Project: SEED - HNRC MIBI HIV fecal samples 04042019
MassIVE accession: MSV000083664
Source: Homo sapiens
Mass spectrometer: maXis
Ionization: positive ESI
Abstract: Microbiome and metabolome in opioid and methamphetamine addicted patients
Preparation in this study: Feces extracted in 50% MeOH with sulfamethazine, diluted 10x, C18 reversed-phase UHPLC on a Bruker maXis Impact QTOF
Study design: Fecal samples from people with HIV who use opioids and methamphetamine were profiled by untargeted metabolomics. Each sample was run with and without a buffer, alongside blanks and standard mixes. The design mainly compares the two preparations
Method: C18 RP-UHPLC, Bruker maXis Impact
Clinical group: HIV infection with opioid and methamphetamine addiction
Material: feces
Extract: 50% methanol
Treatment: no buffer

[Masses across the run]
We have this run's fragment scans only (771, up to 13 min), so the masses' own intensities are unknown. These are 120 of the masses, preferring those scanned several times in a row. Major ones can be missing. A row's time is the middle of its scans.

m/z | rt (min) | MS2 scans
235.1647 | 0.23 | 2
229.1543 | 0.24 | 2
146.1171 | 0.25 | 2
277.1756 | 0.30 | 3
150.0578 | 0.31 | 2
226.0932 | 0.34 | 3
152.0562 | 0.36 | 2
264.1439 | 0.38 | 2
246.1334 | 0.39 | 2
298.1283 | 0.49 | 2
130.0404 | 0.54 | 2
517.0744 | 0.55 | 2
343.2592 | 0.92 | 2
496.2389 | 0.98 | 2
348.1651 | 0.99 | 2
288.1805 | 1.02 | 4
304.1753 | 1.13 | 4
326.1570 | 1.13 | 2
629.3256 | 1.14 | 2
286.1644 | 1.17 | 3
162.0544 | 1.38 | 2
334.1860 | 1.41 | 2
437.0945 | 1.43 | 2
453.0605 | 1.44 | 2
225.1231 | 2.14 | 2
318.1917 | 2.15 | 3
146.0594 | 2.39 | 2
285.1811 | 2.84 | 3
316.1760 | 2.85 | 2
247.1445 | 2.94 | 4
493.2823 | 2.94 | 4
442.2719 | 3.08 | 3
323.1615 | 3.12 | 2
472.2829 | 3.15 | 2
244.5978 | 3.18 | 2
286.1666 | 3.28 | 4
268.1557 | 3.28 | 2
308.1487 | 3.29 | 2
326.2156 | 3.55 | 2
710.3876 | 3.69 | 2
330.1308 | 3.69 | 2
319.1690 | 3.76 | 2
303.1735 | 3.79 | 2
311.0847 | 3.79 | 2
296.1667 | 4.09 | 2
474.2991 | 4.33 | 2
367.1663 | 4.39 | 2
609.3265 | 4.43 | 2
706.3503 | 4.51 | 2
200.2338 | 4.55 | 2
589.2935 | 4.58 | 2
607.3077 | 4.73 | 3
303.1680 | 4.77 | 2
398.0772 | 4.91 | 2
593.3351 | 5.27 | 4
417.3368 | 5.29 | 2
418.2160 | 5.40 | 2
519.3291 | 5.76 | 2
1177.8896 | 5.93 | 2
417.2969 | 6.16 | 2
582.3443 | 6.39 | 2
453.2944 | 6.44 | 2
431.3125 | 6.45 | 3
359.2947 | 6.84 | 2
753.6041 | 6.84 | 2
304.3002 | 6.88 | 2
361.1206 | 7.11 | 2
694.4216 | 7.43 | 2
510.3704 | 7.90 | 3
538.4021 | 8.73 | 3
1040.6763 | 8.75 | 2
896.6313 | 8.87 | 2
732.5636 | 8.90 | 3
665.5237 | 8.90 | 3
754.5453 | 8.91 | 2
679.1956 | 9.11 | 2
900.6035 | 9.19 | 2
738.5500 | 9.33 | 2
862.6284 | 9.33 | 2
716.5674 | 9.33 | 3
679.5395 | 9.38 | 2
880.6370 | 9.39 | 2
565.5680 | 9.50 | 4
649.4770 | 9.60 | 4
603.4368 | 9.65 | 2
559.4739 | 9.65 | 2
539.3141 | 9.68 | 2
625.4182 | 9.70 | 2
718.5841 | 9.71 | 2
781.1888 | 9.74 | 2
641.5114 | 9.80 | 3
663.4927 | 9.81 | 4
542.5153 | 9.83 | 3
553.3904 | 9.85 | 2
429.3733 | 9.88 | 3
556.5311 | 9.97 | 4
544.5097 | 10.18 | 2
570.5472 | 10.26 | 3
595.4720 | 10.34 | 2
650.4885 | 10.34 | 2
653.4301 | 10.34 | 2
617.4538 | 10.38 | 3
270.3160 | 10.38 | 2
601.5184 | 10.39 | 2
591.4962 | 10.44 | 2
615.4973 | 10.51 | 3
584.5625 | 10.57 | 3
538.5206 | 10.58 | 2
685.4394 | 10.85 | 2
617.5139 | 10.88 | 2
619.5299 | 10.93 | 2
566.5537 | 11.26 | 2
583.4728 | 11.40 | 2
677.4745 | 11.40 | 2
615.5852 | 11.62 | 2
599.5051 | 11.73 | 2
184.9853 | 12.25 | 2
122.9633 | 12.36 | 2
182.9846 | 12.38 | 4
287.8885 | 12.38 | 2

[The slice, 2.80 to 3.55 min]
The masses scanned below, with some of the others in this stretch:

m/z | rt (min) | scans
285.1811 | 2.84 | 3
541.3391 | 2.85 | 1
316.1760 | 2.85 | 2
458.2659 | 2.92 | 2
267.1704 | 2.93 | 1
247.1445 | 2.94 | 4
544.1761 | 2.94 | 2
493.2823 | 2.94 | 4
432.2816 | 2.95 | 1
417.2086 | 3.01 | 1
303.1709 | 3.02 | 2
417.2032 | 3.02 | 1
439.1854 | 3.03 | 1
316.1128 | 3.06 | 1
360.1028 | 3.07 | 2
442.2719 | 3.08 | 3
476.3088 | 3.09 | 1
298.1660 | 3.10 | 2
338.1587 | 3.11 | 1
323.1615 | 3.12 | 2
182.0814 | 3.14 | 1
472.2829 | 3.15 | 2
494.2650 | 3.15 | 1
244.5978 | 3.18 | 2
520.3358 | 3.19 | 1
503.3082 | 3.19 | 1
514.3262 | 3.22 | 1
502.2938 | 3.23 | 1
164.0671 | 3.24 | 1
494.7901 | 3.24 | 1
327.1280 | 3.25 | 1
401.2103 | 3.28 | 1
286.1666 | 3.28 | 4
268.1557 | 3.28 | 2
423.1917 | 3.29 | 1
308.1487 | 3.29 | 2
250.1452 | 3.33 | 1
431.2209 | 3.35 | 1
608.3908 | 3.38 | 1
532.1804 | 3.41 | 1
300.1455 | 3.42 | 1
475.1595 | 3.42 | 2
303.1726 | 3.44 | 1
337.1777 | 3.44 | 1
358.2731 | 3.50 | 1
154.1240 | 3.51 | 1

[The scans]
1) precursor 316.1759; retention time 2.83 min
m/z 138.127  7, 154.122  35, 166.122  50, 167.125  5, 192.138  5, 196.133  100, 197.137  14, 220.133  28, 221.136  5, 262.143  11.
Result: Ion C15H26NO6+, likely [M+H]+ of C15H25NO6; structure open.
Peaks: m/z 138.127 C9H16N+ (loss of C6H10O6); m/z 154.122 C9H16NO+ (loss of C6H10O5); m/z 166.122 C10H16NO+ (loss of C5H10O5); m/z 192.138 C12H18NO+ (loss of C3H8O5); m/z 196.133 C11H18NO2+ (loss of C4H8O4); m/z 220.133 C13H18NO2+; m/z 262.143 C15H20NO3+ (loss of 3 H2O)

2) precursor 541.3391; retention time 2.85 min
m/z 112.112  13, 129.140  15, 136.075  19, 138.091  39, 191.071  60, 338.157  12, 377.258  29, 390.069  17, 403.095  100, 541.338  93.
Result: Low-mass fragments fit 129.140 C7H17N2+, 112.112 C7H14N+. No confident formula. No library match.

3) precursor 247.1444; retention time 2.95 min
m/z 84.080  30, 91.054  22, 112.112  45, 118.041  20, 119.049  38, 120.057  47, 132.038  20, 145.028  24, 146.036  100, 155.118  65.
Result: Candidate ion formulas, none certain: C14H19N2O2+, score 0.74. Assuming C14H19N2O2+: assigned ions: 155.118 C8H15N2O+, 145.028 C9H5O2+, 119.049 C8H7O+, 112.112 C7H14N+, 91.054 C7H7+, 84.080 C5H10N+. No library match.

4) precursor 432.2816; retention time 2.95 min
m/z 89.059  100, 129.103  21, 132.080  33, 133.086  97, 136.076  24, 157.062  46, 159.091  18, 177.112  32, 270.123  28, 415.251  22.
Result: Best ion formula, uncertain: C18H42NO10+. This scan alone may not settle the call.
Peaks: m/z 89.059 C4H9O2+; m/z 132.080 C9H10N+; m/z 133.086 C6H13O3+; m/z 136.076 C8H10NO+; m/z 177.112 C8H17O4+; m/z 415.251 C18H39O10+ (loss of NH3)

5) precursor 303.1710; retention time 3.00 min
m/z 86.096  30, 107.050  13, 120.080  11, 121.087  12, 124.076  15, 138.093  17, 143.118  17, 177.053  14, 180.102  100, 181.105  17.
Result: Best ion formula, uncertain: C17H23N2O3+. This scan alone may not settle the call.
Peaks: m/z 86.096 C5H12N+; m/z 107.050 C7H7O+ (loss of C10H16N2O2); m/z 120.080 C8H10N+ (loss of C9H13NO3); m/z 121.087 C5H13O3+ (loss of C12H10N2); m/z 124.076 C7H10NO+ (loss of C10H13NO2); m/z 143.118 C7H15N2O+ (loss of C10H8O2); m/z 177.053 C10H9O3+ (loss of C7H14N2); m/z 180.102 C10H14NO2+ (loss of C7H9NO)

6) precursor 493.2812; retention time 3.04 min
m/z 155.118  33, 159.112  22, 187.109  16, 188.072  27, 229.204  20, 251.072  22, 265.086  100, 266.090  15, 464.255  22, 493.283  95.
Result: [M+H]+ of C28H36N4O4; a weak lead is O=C1C2c3cc(ccc3OC2c2ccc(O)cc2)C2CC(O)=NCCCN1CCCCNCCCN2 or something close to it. This scan alone may not settle the call.
Peaks: m/z 155.118 C8H15N2O+; m/z 159.112 C7H15N2O2+; m/z 187.109 C8H15N2O3+; m/z 265.086 C17H13O3+; m/z 464.255 C27H34N3O4+ (loss of CH3N); m/z 493.283 precursor
Chance of each structure for C28H36N4O4 [M+H]+: O=C1C2c3cc(ccc3OC2c2ccc(O)cc2)C2CC(O)=NCCCN1CCCCNCCCN2 (0.31); O=C1CC2NCCCNCCCCN(CCCN1)C(=O)C=Cc1ccc(O)c(c1)Oc1ccc2cc1 (0.11); O=C1CC2NCCCNCCCCN(CCCN1)C(=O)C1c3c(cccc32)OC1c1ccc(O)cc1 (0.10); O=C1CC2NCCCCNCCCN(CCCN1)C(=O)C1c3cc2ccc3OC1c1ccc(O)cc1 (0.05); not listed (0.43)

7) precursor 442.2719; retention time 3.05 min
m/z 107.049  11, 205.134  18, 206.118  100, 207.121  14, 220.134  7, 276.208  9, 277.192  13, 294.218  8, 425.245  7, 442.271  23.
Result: Ion C25H36N3O4+, likely [M+H]+ of C25H35N3O4; structure open. Class: Phenols.
Peaks: m/z 107.049 C7H7O+; m/z 205.134 C12H17N2O+; m/z 206.118 C12H16NO2+; m/z 220.134 C13H18NO2+; m/z 425.245 C25H33N2O4+ (loss of NH3); m/z 442.271 precursor
Chance of each structure for C25H35N3O4 [M+H]+: NCCCCN(CCCNC(=O)CCc1ccc(O)cc1)C(=O)CCc1ccc(O)cc1 (in silico) (0.11); O=C(CCc1ccc(O)cc1)NCCCCNCCCNC(=O)CCc1ccc(O)cc1 (in silico) (0.05); not listed (0.84)

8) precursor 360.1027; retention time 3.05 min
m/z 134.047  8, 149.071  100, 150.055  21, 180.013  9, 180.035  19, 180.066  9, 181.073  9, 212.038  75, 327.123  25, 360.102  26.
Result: Omeprazole sulfide 5-carboxylic acid, C17H17N3O4S, [M+H]+, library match (level 2). SMILES c1(OC)c(C(=O)O)cnc(CSc2nc3cc(OC)ccc3[nH]2)c1C.
Peaks: m/z 149.071 C8H9N2O+ (*c1nc2cc(OC)ccc2[nH]1); m/z 150.055 C8H8NO2+; m/z 180.066 C9H10NO3+ (*Cc1ncc(C(=O)O)c(OC)c1C); m/z 212.038 C9H10NO3S+ (*SCc1ncc(C(=O)O)c(OC)c1C); m/z 360.102 precursor

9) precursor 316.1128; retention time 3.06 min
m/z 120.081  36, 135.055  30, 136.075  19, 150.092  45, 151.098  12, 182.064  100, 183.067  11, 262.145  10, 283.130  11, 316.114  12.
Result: Likely 5-O-Desmethyl Omeprazole Sulfide, COc1c(C)cnc(CSc2nc3ccc(O)cc3[nH]2)c1C (C16H17N3O2S, [M+H]+). Class: Benzimidazoles.
Peaks: m/z 120.081 C8H10N+ (loss of C8H8N2O2S); m/z 135.055 C7H7N2O+ (*c1nc2ccc(O)cc2[nH]1); m/z 136.075 C8H10NO+ (*c1ncc(C)c(OC)c1C); m/z 150.092 C9H12NO+ (*Cc1ncc(C)c(OC)c1C); m/z 182.064 C9H12NOS+ (*SCc1ncc(C)c(OC)c1C); m/z 316.114 precursor
Chance of each structure for C16H17N3O2S [M+H]+: 5-O-Desmethyl Omeprazole Sulfide, COc1c(C)cnc(CSc2nc3ccc(O)cc3[nH]2)c1C (0.75); not listed (0.25)

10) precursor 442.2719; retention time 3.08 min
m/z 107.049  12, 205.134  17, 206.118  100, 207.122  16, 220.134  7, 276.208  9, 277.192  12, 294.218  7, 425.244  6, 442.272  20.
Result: Ion C25H36N3O4+, likely [M+H]+ of C25H35N3O4; structure open. Class: Phenols.
Peaks: m/z 107.049 C7H7O+; m/z 205.134 C12H17N2O+; m/z 206.118 C12H16NO2+; m/z 220.134 C13H18NO2+; m/z 425.244 C25H33N2O4+ (loss of NH3); m/z 442.272 precursor
Chance of each structure for C25H35N3O4 [M+H]+: NCCCCN(CCCNC(=O)CCc1ccc(O)cc1)C(=O)CCc1ccc(O)cc1 (in silico) (0.11); O=C(CCc1ccc(O)cc1)NCCCCNCCCNC(=O)CCc1ccc(O)cc1 (in silico) (0.05); not listed (0.84)

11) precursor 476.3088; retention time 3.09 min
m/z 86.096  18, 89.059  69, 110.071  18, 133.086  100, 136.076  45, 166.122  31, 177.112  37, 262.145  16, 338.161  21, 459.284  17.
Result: Best ion formula, uncertain: C20H46NO11+. This scan alone may not settle the call.
Peaks: m/z 89.059 C4H9O2+; m/z 133.086 C6H13O3+; m/z 166.122 C10H16NO+; m/z 177.112 C8H17O4+

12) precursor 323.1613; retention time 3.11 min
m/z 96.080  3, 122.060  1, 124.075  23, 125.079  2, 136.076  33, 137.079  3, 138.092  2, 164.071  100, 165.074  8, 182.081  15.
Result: Best ion formula, uncertain: C16H23N2O5+.
Peaks: m/z 124.075 C7H10NO+ (loss of C9H13NO4); m/z 136.076 C8H10NO+ (loss of C8H13NO4); m/z 164.071 C9H10NO2+ (loss of C7H13NO3); m/z 182.081 C9H12NO3+ (loss of C7H11NO2)

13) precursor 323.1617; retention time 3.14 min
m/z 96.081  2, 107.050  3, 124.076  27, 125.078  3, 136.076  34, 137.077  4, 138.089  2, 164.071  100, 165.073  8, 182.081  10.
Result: Best ion formula, uncertain: C16H23N2O5+.
Peaks: m/z 124.076 C7H10NO+ (loss of C9H13NO4); m/z 136.076 C8H10NO+ (loss of C8H13NO4); m/z 164.071 C9H10NO2+ (loss of C7H13NO3); m/z 182.081 C9H12NO3+ (loss of C7H11NO2)

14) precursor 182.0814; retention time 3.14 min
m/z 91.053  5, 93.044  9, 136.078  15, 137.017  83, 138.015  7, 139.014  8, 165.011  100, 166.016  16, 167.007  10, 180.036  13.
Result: Best ion formula, uncertain: C9H12NO3+. Much of the strong signal is not assigned to this ion.

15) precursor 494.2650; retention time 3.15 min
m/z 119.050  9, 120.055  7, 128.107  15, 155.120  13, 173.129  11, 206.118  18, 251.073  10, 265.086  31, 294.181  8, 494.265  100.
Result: Ion C26H37N3NaO5+, likely [M+Na]+ of C26H37N3O5; structure open. Class: Phenols. This ion alone may not settle the call.
Peaks: m/z 119.050 C8H7O+; m/z 120.055 C6H6N3+; m/z 128.107 C7H14NO+; m/z 206.118 C12H16NO2+; m/z 265.086 C17H13O3+; m/z 494.265 precursor

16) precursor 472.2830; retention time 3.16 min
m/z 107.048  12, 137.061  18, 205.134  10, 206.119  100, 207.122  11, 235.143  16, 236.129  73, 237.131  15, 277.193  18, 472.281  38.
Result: Appears at about the same time as scan 15, and the two masses fit one molecule, C26H37N3O5, as [M+Na]+ there and [M+H]+ here. The ion is then C26H38N3O5+.
Peaks: m/z 107.048 C7H7O+; m/z 137.061 C8H9O2+; m/z 205.134 C12H17N2O+; m/z 206.119 C12H16NO2+; m/z 235.143 C13H19N2O2+; m/z 277.193 C21H25+ (loss of C5H13N3O5); m/z 472.281 precursor
Chance of each structure for C26H37N3O5 [M+H]+: COc1cc(CCC(=O)NCCCN(CCCCN)C(=O)CCc2ccc(O)cc2)ccc1O (in silico) (0.10); COc1cc(CCC(=O)N(CCCCN)CCCNC(=O)CCc2ccc(O)cc2)ccc1O (in silico) (0.04); not listed (0.86)

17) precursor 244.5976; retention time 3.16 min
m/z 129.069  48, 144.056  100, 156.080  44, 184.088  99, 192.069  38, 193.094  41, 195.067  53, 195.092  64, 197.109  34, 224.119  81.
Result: No confident formula. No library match.

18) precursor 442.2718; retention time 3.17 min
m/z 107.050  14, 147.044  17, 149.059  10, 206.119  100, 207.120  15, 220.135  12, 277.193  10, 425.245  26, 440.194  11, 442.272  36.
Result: Ion C25H36N3O4+, likely [M+H]+ of C25H35N3O4; structure open. Class: Phenols.
Peaks: m/z 107.050 C7H7O+; m/z 147.044 C9H7O2+; m/z 149.059 C9H9O2+; m/z 206.119 C12H16NO2+; m/z 277.193 C21H25+ (loss of C4H11N3O4); m/z 425.245 C25H33N2O4+ (loss of NH3); m/z 442.272 precursor
Chance of each structure for C25H35N3O4 [M+H]+: NCCCCN(CCCNC(=O)CCc1ccc(O)cc1)C(=O)CCc1ccc(O)cc1 (in silico) (0.11); O=C(CCc1ccc(O)cc1)NCCCCNCCCNC(=O)CCc1ccc(O)cc1 (in silico) (0.05); not listed (0.84)

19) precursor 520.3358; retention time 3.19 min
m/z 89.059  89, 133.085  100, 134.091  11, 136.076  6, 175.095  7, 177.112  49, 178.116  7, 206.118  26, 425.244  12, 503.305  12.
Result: The ion is C22H50NO12+. Class: Organooxygen compounds.
Peaks: m/z 89.059 C4H9O2+; m/z 133.085 C6H13O3+; m/z 175.095 C8H15O4+; m/z 177.112 C8H17O4+; m/z 206.118 C12H16NO2+; m/z 503.305 C22H47O12+ (loss of NH3)

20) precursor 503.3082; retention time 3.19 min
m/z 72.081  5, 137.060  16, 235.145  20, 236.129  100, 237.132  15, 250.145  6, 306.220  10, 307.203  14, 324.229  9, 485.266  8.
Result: The ion is C22H47O12+. This scan alone may not settle the call. Much of the strong signal is not assigned to this ion.

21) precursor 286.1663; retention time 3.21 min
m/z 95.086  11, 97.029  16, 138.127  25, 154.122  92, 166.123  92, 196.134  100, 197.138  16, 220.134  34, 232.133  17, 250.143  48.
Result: Ion C14H24NO5+, likely [M+H]+ of C14H23NO5; structure open.
Peaks: m/z 95.086 C7H11+ (loss of C7H13NO5); m/z 97.029 C5H5O2+ (loss of C9H19NO3); m/z 138.127 C9H16N+ (loss of C5H8O5); m/z 154.122 C9H16NO+ (loss of C5H8O4); m/z 166.123 C10H16NO+ (loss of C4H8O4); m/z 196.134 C11H18NO2+ (loss of C3H6O3); m/z 220.134 C13H18NO2+; m/z 232.133 C14H18NO2+ (loss of 3 H2O); m/z 250.143 C14H20NO3+ (loss of 2 H2O)
Chance of each structure: O=C1CC2(CCCCC2)CN1C1OC(CO)C(O)C1O as [M+H]+ (in silico) (0.12); CC(C)CC1CC(=O)N(CC2(O)OCC(O)C(O)C2O)C1 as [M+H-H2O]+ (0.03); not listed (0.85)

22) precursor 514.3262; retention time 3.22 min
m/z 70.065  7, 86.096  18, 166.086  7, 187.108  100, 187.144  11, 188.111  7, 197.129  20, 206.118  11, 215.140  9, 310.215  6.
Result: Best ion formula, uncertain: C24H44N5O7+.
Peaks: m/z 70.065 C4H8N+; m/z 86.096 C5H12N+; m/z 166.086 C9H12NO2+; m/z 187.108 C8H15N2O3+; m/z 187.144 C9H19N2O2+; m/z 197.129 C10H17N2O2+; m/z 206.118 C12H16NO2+; m/z 215.140 C10H19N2O3+; m/z 310.215 C21H28NO+

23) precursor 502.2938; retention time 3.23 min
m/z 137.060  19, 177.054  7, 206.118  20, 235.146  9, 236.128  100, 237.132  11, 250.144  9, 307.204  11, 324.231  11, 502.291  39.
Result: Best ion formula, uncertain: C27H40N3O6+.
Peaks: m/z 137.060 C8H9O2+; m/z 177.054 C10H9O3+; m/z 206.118 C12H16NO2+; m/z 235.146 C18H19+; m/z 236.128 C13H18NO3+; m/z 250.144 C14H20NO3+; m/z 307.204 C22H27O+ (loss of C5H13N3O5); m/z 324.231 C22H30NO+ (loss of C5H10N2O5); m/z 502.291 precursor
Chance of each structure for C27H39N3O6 [M+H]+: COc1cc(CCC(=O)NCCCN(CCCCN)C(=O)CCc2ccc(O)c(OC)c2)ccc1O (in silico) (0.09); COc1cc(CCC(=O)NCCCCNCCCNC(=O)CCc2ccc(O)c(OC)c2)ccc1O (in silico) (0.04); not listed (0.87)

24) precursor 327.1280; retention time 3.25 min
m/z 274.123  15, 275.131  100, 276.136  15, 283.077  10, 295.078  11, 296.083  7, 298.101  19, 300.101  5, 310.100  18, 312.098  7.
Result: Ion C19H20ClN2O+, likely [M+H]+ of C19H19ClN2O; structure open.

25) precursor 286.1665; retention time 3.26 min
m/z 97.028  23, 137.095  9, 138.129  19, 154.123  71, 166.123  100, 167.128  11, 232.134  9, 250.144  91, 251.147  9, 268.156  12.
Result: Ion C14H24NO5+, likely [M+H]+ of C14H23NO5; structure open.
Peaks: m/z 97.028 C5H5O2+ (loss of C9H19NO3); m/z 137.095 C9H13O+ (loss of C5H11NO4); m/z 154.123 C9H16NO+ (loss of C5H8O4); m/z 166.123 C10H16NO+ (loss of C4H8O4); m/z 232.134 C14H18NO2+ (loss of 3 H2O); m/z 250.144 C14H20NO3+ (loss of 2 H2O); m/z 268.156 C14H22NO4+ (loss of H2O)

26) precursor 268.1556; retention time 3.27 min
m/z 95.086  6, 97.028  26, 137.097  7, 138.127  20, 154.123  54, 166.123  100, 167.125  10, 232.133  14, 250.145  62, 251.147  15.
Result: Comes out with scan 21, and together they fit one molecule, C14H23NO5, as [M+H]+ there and [M+H-H2O]+ here. That would make the ion C14H22NO4+.
Peaks: m/z 95.086 C7H11+ (loss of C7H11NO4); m/z 97.028 C5H5O2+ (loss of C9H17NO2); m/z 138.127 C9H16N+ (loss of C5H6O4); m/z 154.123 C9H16NO+ (loss of C5H6O3); m/z 166.123 C10H16NO+ (loss of C4H6O3); m/z 232.133 C14H18NO2+ (loss of 2 H2O); m/z 250.145 C14H20NO3+ (loss of H2O)

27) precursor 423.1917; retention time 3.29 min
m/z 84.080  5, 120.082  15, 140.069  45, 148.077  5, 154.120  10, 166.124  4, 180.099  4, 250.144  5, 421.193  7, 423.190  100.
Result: Ion C22H28N2NaO5+, likely [M+Na]+ of C22H28N2O5; structure open. Class: Phenols. This ion alone may not settle the call.
Peaks: m/z 84.080 C5H10N+; m/z 140.069 C5H11NNaO2+; m/z 154.120 C7H17NNaO+; m/z 180.099 C8H15NNaO2+; m/z 250.144 C14H20NO3+ (loss of C8H8NNaO2); m/z 423.190 precursor

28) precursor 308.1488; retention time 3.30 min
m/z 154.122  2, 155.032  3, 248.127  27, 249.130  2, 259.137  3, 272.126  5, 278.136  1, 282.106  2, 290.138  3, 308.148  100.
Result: Appears at about the same time as scan 21, and together they fit one molecule, C14H23NO5, as [M+H]+ there and [M+Na]+ here. The ion is then C14H23NNaO5+.
Peaks: m/z 154.122 C9H16NO+ (loss of C5H7NaO4); m/z 155.032 C5H8NaO4+ (loss of C9H15NO); m/z 278.136 C13H21NNaO4+ (loss of CH2O); m/z 290.138 C14H21NNaO4+ (loss of H2O); m/z 308.148 precursor

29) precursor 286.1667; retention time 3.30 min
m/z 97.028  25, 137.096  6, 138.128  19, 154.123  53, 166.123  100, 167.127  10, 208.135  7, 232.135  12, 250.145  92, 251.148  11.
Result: Ion C14H24NO5+, likely [M+H]+ of C14H23NO5; structure open.
Peaks: m/z 97.028 C5H5O2+ (loss of C9H19NO3); m/z 137.096 C9H13O+ (loss of C5H11NO4); m/z 138.128 C9H16N+ (loss of C5H8O5); m/z 154.123 C9H16NO+ (loss of C5H8O4); m/z 166.123 C10H16NO+ (loss of C4H8O4); m/z 208.135 C12H18NO2+ (loss of C2H6O3); m/z 232.135 C14H18NO2+ (loss of 3 H2O); m/z 250.145 C14H20NO3+ (loss of 2 H2O)

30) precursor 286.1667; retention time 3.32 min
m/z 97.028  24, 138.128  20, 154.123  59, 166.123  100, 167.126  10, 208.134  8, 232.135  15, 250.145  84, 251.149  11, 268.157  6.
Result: Ion C14H24NO5+, likely [M+H]+ of C14H23NO5; structure open.
Peaks: m/z 97.028 C5H5O2+ (loss of C9H19NO3); m/z 138.128 C9H16N+ (loss of C5H8O5); m/z 154.123 C9H16NO+ (loss of C5H8O4); m/z 166.123 C10H16NO+ (loss of C4H8O4); m/z 208.134 C12H18NO2+ (loss of C2H6O3); m/z 232.135 C14H18NO2+ (loss of 3 H2O); m/z 250.145 C14H20NO3+ (loss of 2 H2O)

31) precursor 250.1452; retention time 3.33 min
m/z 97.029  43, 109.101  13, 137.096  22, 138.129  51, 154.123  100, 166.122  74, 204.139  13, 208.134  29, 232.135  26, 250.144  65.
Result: Appears at about the same time as scan 21, and the two masses fit one molecule, C14H23NO5, as [M+H]+ there and [M+H-2H2O]+ here. So this ion is probably C14H20NO3+.
Peaks: m/z 97.029 C5H5O2+ (loss of C9H15NO); m/z 109.101 C8H13+ (loss of C6H7NO3); m/z 137.096 C9H13O+ (loss of C5H7NO2); m/z 154.123 C9H16NO+ (loss of C5H4O2); m/z 166.122 C10H16NO+ (loss of C4H4O2); m/z 204.139 C13H18NO+ (loss of CH2O2); m/z 208.134 C12H18NO2+ (loss of C2H2O); m/z 250.144 precursor

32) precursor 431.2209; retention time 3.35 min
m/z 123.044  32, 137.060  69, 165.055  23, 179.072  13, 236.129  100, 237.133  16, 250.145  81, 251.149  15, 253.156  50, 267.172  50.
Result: Ion C23H31N2O6+, likely [M+H]+ of C23H30N2O6; structure open. Class: Phenols.
Peaks: m/z 123.044 C7H7O2+; m/z 137.060 C8H9O2+; m/z 165.055 C9H9O3+; m/z 236.129 C13H18NO3+ (loss of C10H13NO3)
Chance of each structure for C23H30N2O6 [M+H]+: COc1cc(CCC(=O)NCCCCNC(=O)CCc2ccc(O)c(O)c2)ccc1O (in silico) (0.19); COc1ccc(CCC(=O)NCCCCNC(=O)CCc2ccc(O)c(O)c2)cc1O (in silico) (0.04); not listed (0.77)

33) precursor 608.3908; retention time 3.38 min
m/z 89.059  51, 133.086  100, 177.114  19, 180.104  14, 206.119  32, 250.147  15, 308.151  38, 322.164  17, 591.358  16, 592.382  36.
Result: Likely HO-PEG13-OH, OCCOCCOCCOCCOCCOCCOCCOCCOCCOCCOCCOCCOCCO (C26H54O14, [M+NH4]+). This scan alone may not settle the call.
Peaks: m/z 89.059 C4H9O2+ (*CCOCCO); m/z 133.086 C6H13O3+ (*CCOCCOCCO); m/z 322.164 C17H24NO5+; m/z 591.358 C26H55O14+ (loss of NH3)
Chance of each structure for C26H54O14 [M+NH4]+: HO-PEG13-OH, OCCOCCOCCOCCOCCOCCOCCOCCOCCOCCOCCOCCOCCO (0.76); not listed (0.24)

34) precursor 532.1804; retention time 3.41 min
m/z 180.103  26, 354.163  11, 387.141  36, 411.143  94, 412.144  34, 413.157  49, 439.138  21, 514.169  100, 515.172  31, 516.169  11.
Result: Losses from the precursor: H2O to 514.169. Candidate ion formulas, none certain: C30H30NO6S+, score 0.08. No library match.

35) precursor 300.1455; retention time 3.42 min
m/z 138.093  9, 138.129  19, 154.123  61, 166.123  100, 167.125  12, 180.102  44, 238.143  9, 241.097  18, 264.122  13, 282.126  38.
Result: Losses from the precursor: 2 H2O to 264.122. Low-mass fragments fit 138.129 C9H16N+. No confident formula. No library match.

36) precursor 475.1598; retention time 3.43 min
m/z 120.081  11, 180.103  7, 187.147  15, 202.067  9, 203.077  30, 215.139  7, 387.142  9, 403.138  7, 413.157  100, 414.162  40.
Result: Low-mass fragments fit 120.081 C8H10N+. No confident formula. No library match.

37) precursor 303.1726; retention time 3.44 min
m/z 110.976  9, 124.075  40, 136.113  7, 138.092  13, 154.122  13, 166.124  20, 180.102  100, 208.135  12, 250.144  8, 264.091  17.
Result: Best ion formula, uncertain: C22H23O+. Possibly formed in the source. Much of the strong signal is not assigned to this ion.

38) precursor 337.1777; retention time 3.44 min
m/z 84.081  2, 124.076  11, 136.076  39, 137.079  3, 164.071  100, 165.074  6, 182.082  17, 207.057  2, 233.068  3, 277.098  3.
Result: Best ion formula, uncertain: C17H25N2O5+. This ion alone may not settle the call.
Peaks: m/z 124.076 C7H10NO+; m/z 136.076 C8H10NO+; m/z 164.071 C9H10NO2+ (loss of C8H15NO3); m/z 182.082 C9H12NO3+ (loss of C8H13NO2)

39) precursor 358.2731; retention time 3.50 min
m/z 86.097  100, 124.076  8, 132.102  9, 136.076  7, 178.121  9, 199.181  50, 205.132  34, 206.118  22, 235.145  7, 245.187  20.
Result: Ion C18H36N3O4+, likely [M+H]+ of C18H35N3O4; structure open.
Peaks: m/z 86.097 C5H12N+; m/z 124.076 C7H10NO+; m/z 132.102 C6H14NO2+; m/z 136.076 C8H10NO+; m/z 178.121 C11H16NO+; m/z 199.181 C11H23N2O+ (loss of C7H13NO3); m/z 245.187 C12H25N2O3+ (loss of C6H11NO)

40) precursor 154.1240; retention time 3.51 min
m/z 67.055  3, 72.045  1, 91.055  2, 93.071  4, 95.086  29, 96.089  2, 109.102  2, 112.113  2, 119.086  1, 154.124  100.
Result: Level 2: Gabapentin-lactam | C9H15NO | [M+H]+ | C1C(=O)NCC12CCCCC2.
Peaks: m/z 67.055 C5H7+ (loss of C4H9NO); m/z 72.045 C3H6NO+ (loss of C6H10); m/z 91.055 C7H7+; m/z 93.071 C7H9+ (loss of C2H7NO); m/z 95.086 C7H11+ (loss of C2H5NO); m/z 109.102 C8H13+ (loss of CH3NO); m/z 112.113 C7H14N+ (loss of C2H2O); m/z 119.086 C9H11+ (loss of H2O + NH3)

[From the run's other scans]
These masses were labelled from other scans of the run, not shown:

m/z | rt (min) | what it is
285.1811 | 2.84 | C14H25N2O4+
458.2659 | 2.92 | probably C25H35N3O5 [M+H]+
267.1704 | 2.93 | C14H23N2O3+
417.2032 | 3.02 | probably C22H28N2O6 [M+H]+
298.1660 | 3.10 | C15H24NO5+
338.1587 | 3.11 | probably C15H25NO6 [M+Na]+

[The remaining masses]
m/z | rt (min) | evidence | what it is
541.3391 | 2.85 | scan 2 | unlabelled
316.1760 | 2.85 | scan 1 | probably C15H25NO6 [M+H]+
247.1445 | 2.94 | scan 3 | unlabelled
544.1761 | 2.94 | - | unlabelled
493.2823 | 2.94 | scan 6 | tentatively O=C1C2c3cc(ccc3OC2c2ccc(O)cc2)C2CC(O)=NCCCN1CCCCNCCCN2 or an isomer, C28H36N4O4 [M+H]+
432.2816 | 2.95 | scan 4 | tentatively C18H42NO10+
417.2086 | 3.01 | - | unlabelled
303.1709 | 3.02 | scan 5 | tentatively C17H23N2O3+
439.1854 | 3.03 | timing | probably [M+Na]+ of the molecule that gives 417.2032 (C22H28N2O6)
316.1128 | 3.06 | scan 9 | likely 5-O-Desmethyl Omeprazole Sulfide, C16H17N3O2S [M+H]+
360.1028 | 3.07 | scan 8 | putatively Omeprazole sulfide 5-carboxylic acid, C17H17N3O4S [M+H]+
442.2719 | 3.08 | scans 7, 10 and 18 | probably C25H35N3O4 [M+H]+
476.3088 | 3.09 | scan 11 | tentatively C20H46NO11+
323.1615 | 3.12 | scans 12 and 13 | tentatively C16H23N2O5+
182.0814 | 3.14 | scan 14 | tentatively C9H12NO3+ (the spectrum may be mixed)
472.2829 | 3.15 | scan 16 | probably C26H37N3O5 [M+H]+
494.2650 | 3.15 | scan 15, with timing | probably [M+Na]+ of the molecule that gives 472.2829 (C26H37N3O5)
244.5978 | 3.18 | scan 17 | unlabelled
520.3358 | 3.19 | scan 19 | C22H50NO12+
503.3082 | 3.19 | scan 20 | probably C22H47O12+ (the spectrum may be mixed)
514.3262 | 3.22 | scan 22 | tentatively C24H44N5O7+
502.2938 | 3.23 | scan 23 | tentatively C27H40N3O6+
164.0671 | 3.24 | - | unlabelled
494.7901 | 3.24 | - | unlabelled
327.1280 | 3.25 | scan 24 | probably C19H19ClN2O [M+H]+
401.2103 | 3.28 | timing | probably [M+H]+ of the molecule that gives 423.1917 (C22H28N2O5)
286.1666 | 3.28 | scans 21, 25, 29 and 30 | probably C14H23NO5 [M+H]+
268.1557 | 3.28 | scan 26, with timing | probably [M+H-H2O]+ of the molecule that gives 286.1666 (C14H23NO5)
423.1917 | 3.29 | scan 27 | probably C22H28N2O5 [M+Na]+
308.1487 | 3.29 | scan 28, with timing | probably [M+Na]+ of the molecule that gives 286.1666 (C14H23NO5)
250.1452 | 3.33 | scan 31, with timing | probably [M+H-2H2O]+ of the molecule that gives 286.1666 (C14H23NO5)
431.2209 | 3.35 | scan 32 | probably C23H30N2O6 [M+H]+
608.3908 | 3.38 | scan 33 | likely HO-PEG13-OH, C26H54O14 [M+NH4]+, usually a lab contaminant
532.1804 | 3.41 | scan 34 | unlabelled
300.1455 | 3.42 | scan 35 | unlabelled
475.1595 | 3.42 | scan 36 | unlabelled
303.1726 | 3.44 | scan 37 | tentatively C22H23O+ (the spectrum may be mixed)
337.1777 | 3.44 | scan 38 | tentatively C17H25N2O5+
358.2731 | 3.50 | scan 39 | probably C18H35N3O4 [M+H]+
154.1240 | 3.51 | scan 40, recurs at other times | putatively Gabapentin-lactam, C9H15NO [M+H]+ (perhaps background, or a peak's tail)

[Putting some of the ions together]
- At 3.02 min, 2 masses probably come from one molecule, C22H28N2O6: 417.2032 [M+H]+ and 439.1854 [M+Na]+.
- At 3.15 min, 2 masses probably come from one molecule, C26H37N3O5: 472.2829 [M+H]+ and 494.2650 [M+Na]+.
- At 3.28 min, 4 masses probably come from one molecule, C14H23NO5: 286.1666 [M+H]+, 308.1487 [M+Na]+, 268.1557 [M+H-H2O]+ and 250.1452 [M+H-2H2O]+.
- At 3.29 min, 2 masses probably come from one molecule, C22H28N2O5: 423.1917 [M+Na]+ and 401.2103 [M+H]+.